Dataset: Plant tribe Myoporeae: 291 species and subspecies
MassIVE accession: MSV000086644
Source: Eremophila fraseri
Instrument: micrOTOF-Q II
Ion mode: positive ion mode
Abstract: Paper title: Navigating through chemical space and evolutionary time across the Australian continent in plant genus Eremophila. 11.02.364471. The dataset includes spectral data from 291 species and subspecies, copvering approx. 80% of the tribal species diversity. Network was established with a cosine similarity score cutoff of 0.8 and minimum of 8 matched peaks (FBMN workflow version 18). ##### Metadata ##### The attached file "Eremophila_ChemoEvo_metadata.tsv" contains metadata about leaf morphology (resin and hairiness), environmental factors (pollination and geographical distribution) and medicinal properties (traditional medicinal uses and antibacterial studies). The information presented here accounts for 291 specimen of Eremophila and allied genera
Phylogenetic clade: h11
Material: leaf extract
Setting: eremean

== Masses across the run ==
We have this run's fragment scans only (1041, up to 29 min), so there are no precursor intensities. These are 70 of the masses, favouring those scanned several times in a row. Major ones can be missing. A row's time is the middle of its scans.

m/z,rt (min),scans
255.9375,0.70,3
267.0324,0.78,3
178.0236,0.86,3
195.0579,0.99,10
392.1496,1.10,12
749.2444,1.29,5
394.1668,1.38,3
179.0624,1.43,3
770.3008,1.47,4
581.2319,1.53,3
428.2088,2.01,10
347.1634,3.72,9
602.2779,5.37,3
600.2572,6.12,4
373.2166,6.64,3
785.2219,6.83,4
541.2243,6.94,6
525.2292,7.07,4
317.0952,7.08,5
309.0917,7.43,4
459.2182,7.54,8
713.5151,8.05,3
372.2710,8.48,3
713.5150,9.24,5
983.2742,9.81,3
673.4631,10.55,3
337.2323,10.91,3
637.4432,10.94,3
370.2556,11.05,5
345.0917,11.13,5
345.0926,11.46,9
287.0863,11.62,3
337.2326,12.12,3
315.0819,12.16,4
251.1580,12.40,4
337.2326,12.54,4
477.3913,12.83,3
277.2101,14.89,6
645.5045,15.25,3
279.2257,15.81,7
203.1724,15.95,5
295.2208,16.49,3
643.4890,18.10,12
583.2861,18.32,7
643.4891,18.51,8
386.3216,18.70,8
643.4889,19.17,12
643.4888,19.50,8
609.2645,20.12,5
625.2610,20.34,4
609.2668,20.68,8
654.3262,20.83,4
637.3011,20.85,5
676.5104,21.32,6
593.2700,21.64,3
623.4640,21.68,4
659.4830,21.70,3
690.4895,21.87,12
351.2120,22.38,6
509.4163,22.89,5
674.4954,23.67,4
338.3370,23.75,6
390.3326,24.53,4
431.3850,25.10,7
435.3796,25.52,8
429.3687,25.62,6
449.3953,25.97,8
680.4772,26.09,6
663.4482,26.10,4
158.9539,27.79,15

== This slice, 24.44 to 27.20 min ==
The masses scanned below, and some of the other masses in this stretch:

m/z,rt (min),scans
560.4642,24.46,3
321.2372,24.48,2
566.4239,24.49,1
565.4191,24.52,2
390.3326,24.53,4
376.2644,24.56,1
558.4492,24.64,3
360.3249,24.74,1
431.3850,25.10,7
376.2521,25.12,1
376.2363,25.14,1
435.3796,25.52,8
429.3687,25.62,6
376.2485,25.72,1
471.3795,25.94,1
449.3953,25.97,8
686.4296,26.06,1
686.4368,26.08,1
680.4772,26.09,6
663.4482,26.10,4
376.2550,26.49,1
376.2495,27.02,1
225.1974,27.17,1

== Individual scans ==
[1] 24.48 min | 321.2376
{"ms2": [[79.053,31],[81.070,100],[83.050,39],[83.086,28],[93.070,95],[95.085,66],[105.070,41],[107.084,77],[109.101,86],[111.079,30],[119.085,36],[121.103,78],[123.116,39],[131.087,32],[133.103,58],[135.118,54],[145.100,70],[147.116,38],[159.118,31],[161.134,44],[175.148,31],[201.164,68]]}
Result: Ion formula probably C18H34NaO3+. This spectrum alone may not be enough to confirm it.
Peak assignments: 81.070: C6H9+ | 83.050: C5H7O+ | 83.086: C6H11+ | 93.070: C7H9+ | 95.085: C7H11+ | 105.070: C8H9+ | 109.101: C8H13+ | 119.085: C9H11+ | 121.103: C9H13+ | 123.116: C9H15+ | 131.087: C10H11+ | 135.118: C10H15+ | 147.116: C11H15+ | 159.118: C12H15+ | 175.148: C13H19+ | 201.164: C15H21+

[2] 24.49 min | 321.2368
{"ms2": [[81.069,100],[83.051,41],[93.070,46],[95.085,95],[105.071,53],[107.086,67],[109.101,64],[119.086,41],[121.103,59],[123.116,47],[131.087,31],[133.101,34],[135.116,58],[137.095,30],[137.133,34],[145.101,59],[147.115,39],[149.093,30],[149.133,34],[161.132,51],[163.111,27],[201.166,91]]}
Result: Ion formula probably C18H34NaO3+. This spectrum alone may not be enough to confirm it.
Peak assignments: 81.069: C6H9+ | 83.051: C5H7O+ | 93.070: C7H9+ | 105.071: C8H9+ | 107.086: C8H11+ | 109.101: C8H13+ | 119.086: C9H11+ | 131.087: C10H11+ | 133.101: C10H13+ | 135.116: C10H15+ | 137.133: C10H17+ | 145.101: C11H13+ | 149.093: C8H14NaO+ | 149.133: C11H17+

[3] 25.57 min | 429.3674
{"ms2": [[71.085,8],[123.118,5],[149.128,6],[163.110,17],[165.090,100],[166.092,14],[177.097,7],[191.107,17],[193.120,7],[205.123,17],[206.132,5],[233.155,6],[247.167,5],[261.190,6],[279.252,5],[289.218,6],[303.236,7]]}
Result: The ion is C29H49O2+. Likely class: Prenol lipids. This scan alone may not settle the call.
Possible structures for C29H48O2 [M+H]+ (probability): 0.21 Cc1c(C)c2c(c(C)c1O)CCC(C)(C=CCC(C)CCCC(C)CCCC(C)C)O2 | 0.79 other
Peak assignments: 71.085: C5H11+ | 123.118: C9H15+ | 163.110: C11H15O+ | 165.090: C10H13O2+ | 191.107: C12H15O2+ | 193.120: C12H17O2+ | 205.123: C13H17O2+ | 233.155: C15H21O2+ | 247.167: C16H23O2+ | 289.218: C19H29O2+

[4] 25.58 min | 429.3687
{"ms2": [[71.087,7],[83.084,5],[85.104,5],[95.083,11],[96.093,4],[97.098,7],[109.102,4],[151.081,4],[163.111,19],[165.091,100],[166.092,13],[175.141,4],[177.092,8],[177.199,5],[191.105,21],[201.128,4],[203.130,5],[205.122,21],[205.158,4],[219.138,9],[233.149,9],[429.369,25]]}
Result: The ion is C29H49O2+. Likely class: Prenol lipids.
Possible structures (probability): 0.12 Cc1c(C)c2c(c(C)c1O)C=CC(C)(CCCC(C)CCCC(C)CCCC(C)C)O2 as [M+H]+ | 0.09 Tocopherylquinone, CC1=C(C)C(=O)C(CCC(C)(O)CCCC(C)CCCC(C)CCCC(C)C)=C(C)C1=O as [M+H-H2O]+ | 0.04 Cc1c(C)c2c(c(C)c1O)CCC(C)(CCCC(C)CCCC(C)CCCC(C)(C)O)O2 as [M+H-H2O]+ | 0.03 13-hydroxy-alpha-tocopherol, Cc1c(C)c2c(c(C)c1O)CCC(C)(CCCC(C)CCCC(C)CCCC(C)CO)O2 as [M+H-H2O]+ | 0.72 other
Peak assignments: 71.087: C5H11+ | 83.084: C6H11+ | 109.102: C8H13+ | 163.111: C11H15O+ | 165.091: C10H13O2+ | 177.092: C11H13O2+ | 191.105: C12H15O2+ | 201.128: C14H17O+ | 205.122: C13H17O2+ | 205.158: C14H21O+ | 219.138: C14H19O2+ | 429.369: precursor

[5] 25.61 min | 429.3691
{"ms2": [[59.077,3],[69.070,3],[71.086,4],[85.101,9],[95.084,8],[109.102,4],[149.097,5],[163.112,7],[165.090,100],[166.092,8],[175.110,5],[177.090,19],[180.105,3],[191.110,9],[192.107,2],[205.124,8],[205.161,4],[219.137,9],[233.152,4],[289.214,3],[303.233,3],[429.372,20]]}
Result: The ion is C29H49O2+. This scan alone may not settle the call.
Possible structures for C29H48O2 [M+H]+ (probability): 0.23 Cc1c(C)c2c(c(C)c1O)CCC(C)(C=CCC(C)CCCC(C)CCCC(C)C)O2 | 0.77 other
Peak assignments: 85.101: C6H13+ | 95.084: C7H11+ | 149.097: C10H13O+ | 163.112: C11H15O+ | 165.090: C10H13O2+ | 175.110: C12H15O+ | 177.090: C11H13O2+ | 205.124: C13H17O2+ | 205.161: C14H21O+ | 219.137: C14H19O2+ | 233.152: C15H21O2+ | 429.372: precursor

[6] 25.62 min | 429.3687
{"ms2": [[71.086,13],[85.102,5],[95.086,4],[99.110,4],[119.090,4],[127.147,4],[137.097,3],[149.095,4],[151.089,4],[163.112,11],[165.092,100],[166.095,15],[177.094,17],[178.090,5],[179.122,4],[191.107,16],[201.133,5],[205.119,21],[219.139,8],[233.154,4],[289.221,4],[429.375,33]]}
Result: The ion is C29H49O2+. Likely class: Prenol lipids. This scan alone may not settle the call.
Possible structures for C29H48O2 [M+H]+ (probability): 0.23 Cc1c(C)c2c(c(C)c1O)CCC(C)(C=CCC(C)CCCC(C)CCCC(C)C)O2 | 0.77 other
Peak assignments: 71.086: C5H11+ | 85.102: C6H13+ | 95.086: C7H11+ | 149.095: C10H13O+ | 163.112: C11H15O+ | 165.092: C10H13O2+ | 191.107: C12H15O2+ | 219.139: C14H19O2+ | 429.375: precursor

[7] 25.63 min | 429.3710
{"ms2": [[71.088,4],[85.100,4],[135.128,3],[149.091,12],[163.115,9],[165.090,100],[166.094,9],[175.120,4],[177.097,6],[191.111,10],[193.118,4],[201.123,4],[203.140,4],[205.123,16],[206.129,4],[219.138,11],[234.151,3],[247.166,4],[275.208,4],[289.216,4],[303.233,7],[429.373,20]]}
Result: The ion is C29H49O2+.
Possible structures for C29H48O2 [M+H]+ (probability): 0.26 Cc1c(C)c2c(c(C)c1O)CCC(C)(C=CCC(C)CCCC(C)CCCC(C)C)O2 | 0.74 other
Peak assignments: 165.090: C10H13O2+ | 205.123: C13H17O2+ | 219.138: C14H19O2+ | 247.166: C16H23O2+ | 303.233: C20H31O2+ | 429.373: precursor

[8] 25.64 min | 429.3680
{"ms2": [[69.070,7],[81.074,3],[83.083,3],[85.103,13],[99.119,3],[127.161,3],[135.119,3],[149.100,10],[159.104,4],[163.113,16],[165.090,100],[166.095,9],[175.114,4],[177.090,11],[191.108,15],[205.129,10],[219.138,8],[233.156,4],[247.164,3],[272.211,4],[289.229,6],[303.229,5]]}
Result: The ion is C29H49O2+. Likely class: Prenol lipids. This scan alone may not settle the call.
Possible structures for C29H48O2 [M+H]+ (probability): 0.23 Cc1c(C)c2c(c(C)c1O)CCC(C)(C=CCC(C)CCCC(C)CCCC(C)C)O2 | 0.77 other
Peak assignments: 69.070: C5H9+ | 163.113: C11H15O+ | 165.090: C10H13O2+ | 177.090: C11H13O2+ | 191.108: C12H15O2+ | 219.138: C14H19O2+ | 303.229: C20H31O2+

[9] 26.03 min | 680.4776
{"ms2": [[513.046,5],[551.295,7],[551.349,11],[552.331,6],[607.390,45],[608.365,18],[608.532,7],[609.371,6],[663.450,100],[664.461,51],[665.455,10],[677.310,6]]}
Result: The ion is C42H67NO4P+. Another ion of the same compound would help confirm this.
Peak assignments: 607.390: C38H56O4P+ | 663.450: C42H64O4P+

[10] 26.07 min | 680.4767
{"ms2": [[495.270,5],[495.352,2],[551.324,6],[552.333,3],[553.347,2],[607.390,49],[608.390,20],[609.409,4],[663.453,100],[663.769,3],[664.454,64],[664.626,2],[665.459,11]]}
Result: The ion is C42H67NO4P+. Another ion of the same compound would help confirm this.
Peak assignments: 495.270: C30H40O4P+ | 551.324: C34H48O4P+ | 607.390: C38H56O4P+ | 608.390: C37H55NO4P+ | 663.453: C42H64O4P+ | 664.454: C41H63NO4P+

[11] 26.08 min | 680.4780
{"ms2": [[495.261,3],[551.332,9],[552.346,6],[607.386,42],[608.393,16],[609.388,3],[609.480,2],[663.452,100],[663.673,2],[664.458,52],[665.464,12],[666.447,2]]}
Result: [M+NH4]+ of C42H63O4P; best candidate, uncertain: Tris(2,4-di-tert-butylphenyl)phosphate, CC(C)(C)c1ccc(OP(=O)(Oc2ccc(C(C)(C)C)cc2C(C)(C)C)Oc2ccc(C(C)(C)C)cc2C(C)(C)C)c(C(C)(C)C)c1. Another ion of the same compound would help confirm this.
Peak assignments: 551.332: C34H48O4P+ | 607.386: C38H56O4P+ | 663.452: C42H64O4P+

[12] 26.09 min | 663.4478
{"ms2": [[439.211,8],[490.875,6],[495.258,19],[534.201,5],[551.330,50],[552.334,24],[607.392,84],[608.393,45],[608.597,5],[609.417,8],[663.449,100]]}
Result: Comes out with scan 11, and together they fit one molecule, C42H63O4P, as [M+NH4]+ there and [M+H]+ here. Likely Tris(2,4-di-tert-butylphenyl)phosphate, CC(C)(C)c1ccc(OP(=O)(Oc2ccc(C(C)(C)C)cc2C(C)(C)C)Oc2ccc(C(C)(C)C)cc2C(C)(C)C)c(C(C)(C)C)c1 (C42H63O4P, [M+H]+).
Possible structures for C42H63O4P [M+H]+ (probability): 0.87 Tris(2,4-di-tert-butylphenyl)phosphate, CC(C)(C)c1ccc(OP(=O)(Oc2ccc(C(C)(C)C)cc2C(C)(C)C)Oc2ccc(C(C)(C)C)cc2C(C)(C)C)c(C(C)(C)C)c1 | 0.13 other
Peak assignments: 551.330: C34H48O4P+ | 607.392: C38H56O4P+ | 663.449: precursor

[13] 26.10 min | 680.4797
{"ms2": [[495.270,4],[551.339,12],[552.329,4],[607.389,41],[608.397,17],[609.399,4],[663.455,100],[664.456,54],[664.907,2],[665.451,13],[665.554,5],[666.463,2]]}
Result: Elutes with scan 12, and together they fit one molecule, C42H63O4P, as [M+H]+ there and [M+NH4]+ here. The ion is then C42H67NO4P+.
Peak assignments: 607.389: C38H56O4P+ | 663.455: C42H64O4P+ | 664.456: C41H63NO4P+

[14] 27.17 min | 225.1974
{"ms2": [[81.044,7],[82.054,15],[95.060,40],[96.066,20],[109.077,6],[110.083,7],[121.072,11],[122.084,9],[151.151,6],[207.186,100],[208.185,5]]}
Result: Ion C13H25N2O+, likely [M+H]+ of C13H24N2O; structure open.
Possible structures for C13H24N2O [M+H]+ (probability): 0.31 1-(1H-imidazol-2-yl)decan-1-ol, CCCCCCCCCC(O)c1ncc[nH]1 | 0.69 other
Peak assignments: 81.044: C4H5N2+ | 95.060: C5H7N2+ | 109.077: C6H9N2+ | 207.186: C13H23N2+

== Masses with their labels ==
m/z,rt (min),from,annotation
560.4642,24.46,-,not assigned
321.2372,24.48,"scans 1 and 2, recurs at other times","tentatively C18H34NaO3+ (perhaps background, or a peak's tail)"
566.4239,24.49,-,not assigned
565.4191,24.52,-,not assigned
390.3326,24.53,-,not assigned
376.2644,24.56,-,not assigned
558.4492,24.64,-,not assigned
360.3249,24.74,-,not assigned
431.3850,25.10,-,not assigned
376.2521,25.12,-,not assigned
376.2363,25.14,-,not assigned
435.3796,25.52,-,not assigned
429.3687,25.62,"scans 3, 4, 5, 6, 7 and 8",probably C29H49O2+
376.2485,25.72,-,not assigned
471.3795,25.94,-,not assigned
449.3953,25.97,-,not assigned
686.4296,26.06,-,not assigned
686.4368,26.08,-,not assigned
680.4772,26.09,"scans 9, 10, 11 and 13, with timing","probably [M+NH4]+ of the molecule that gives 663.4482 (likely Tris(2,4-di-tert-butylphenyl)phosphate), usually a lab contaminant"
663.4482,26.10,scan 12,"likely Tris(2,4-di-tert-butylphenyl)phosphate, C42H63O4P [M+H]+, usually a lab contaminant"
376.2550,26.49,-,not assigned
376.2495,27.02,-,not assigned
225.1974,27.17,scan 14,probably C13H24N2O [M+H]+

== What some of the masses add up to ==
- At 26.10 min, 2 masses probably come from one molecule, likely Tris(2,4-di-tert-butylphenyl)phosphate (C42H63O4P), usually a lab contaminant: 663.4482 [M+H]+ and 680.4772 [M+NH4]+.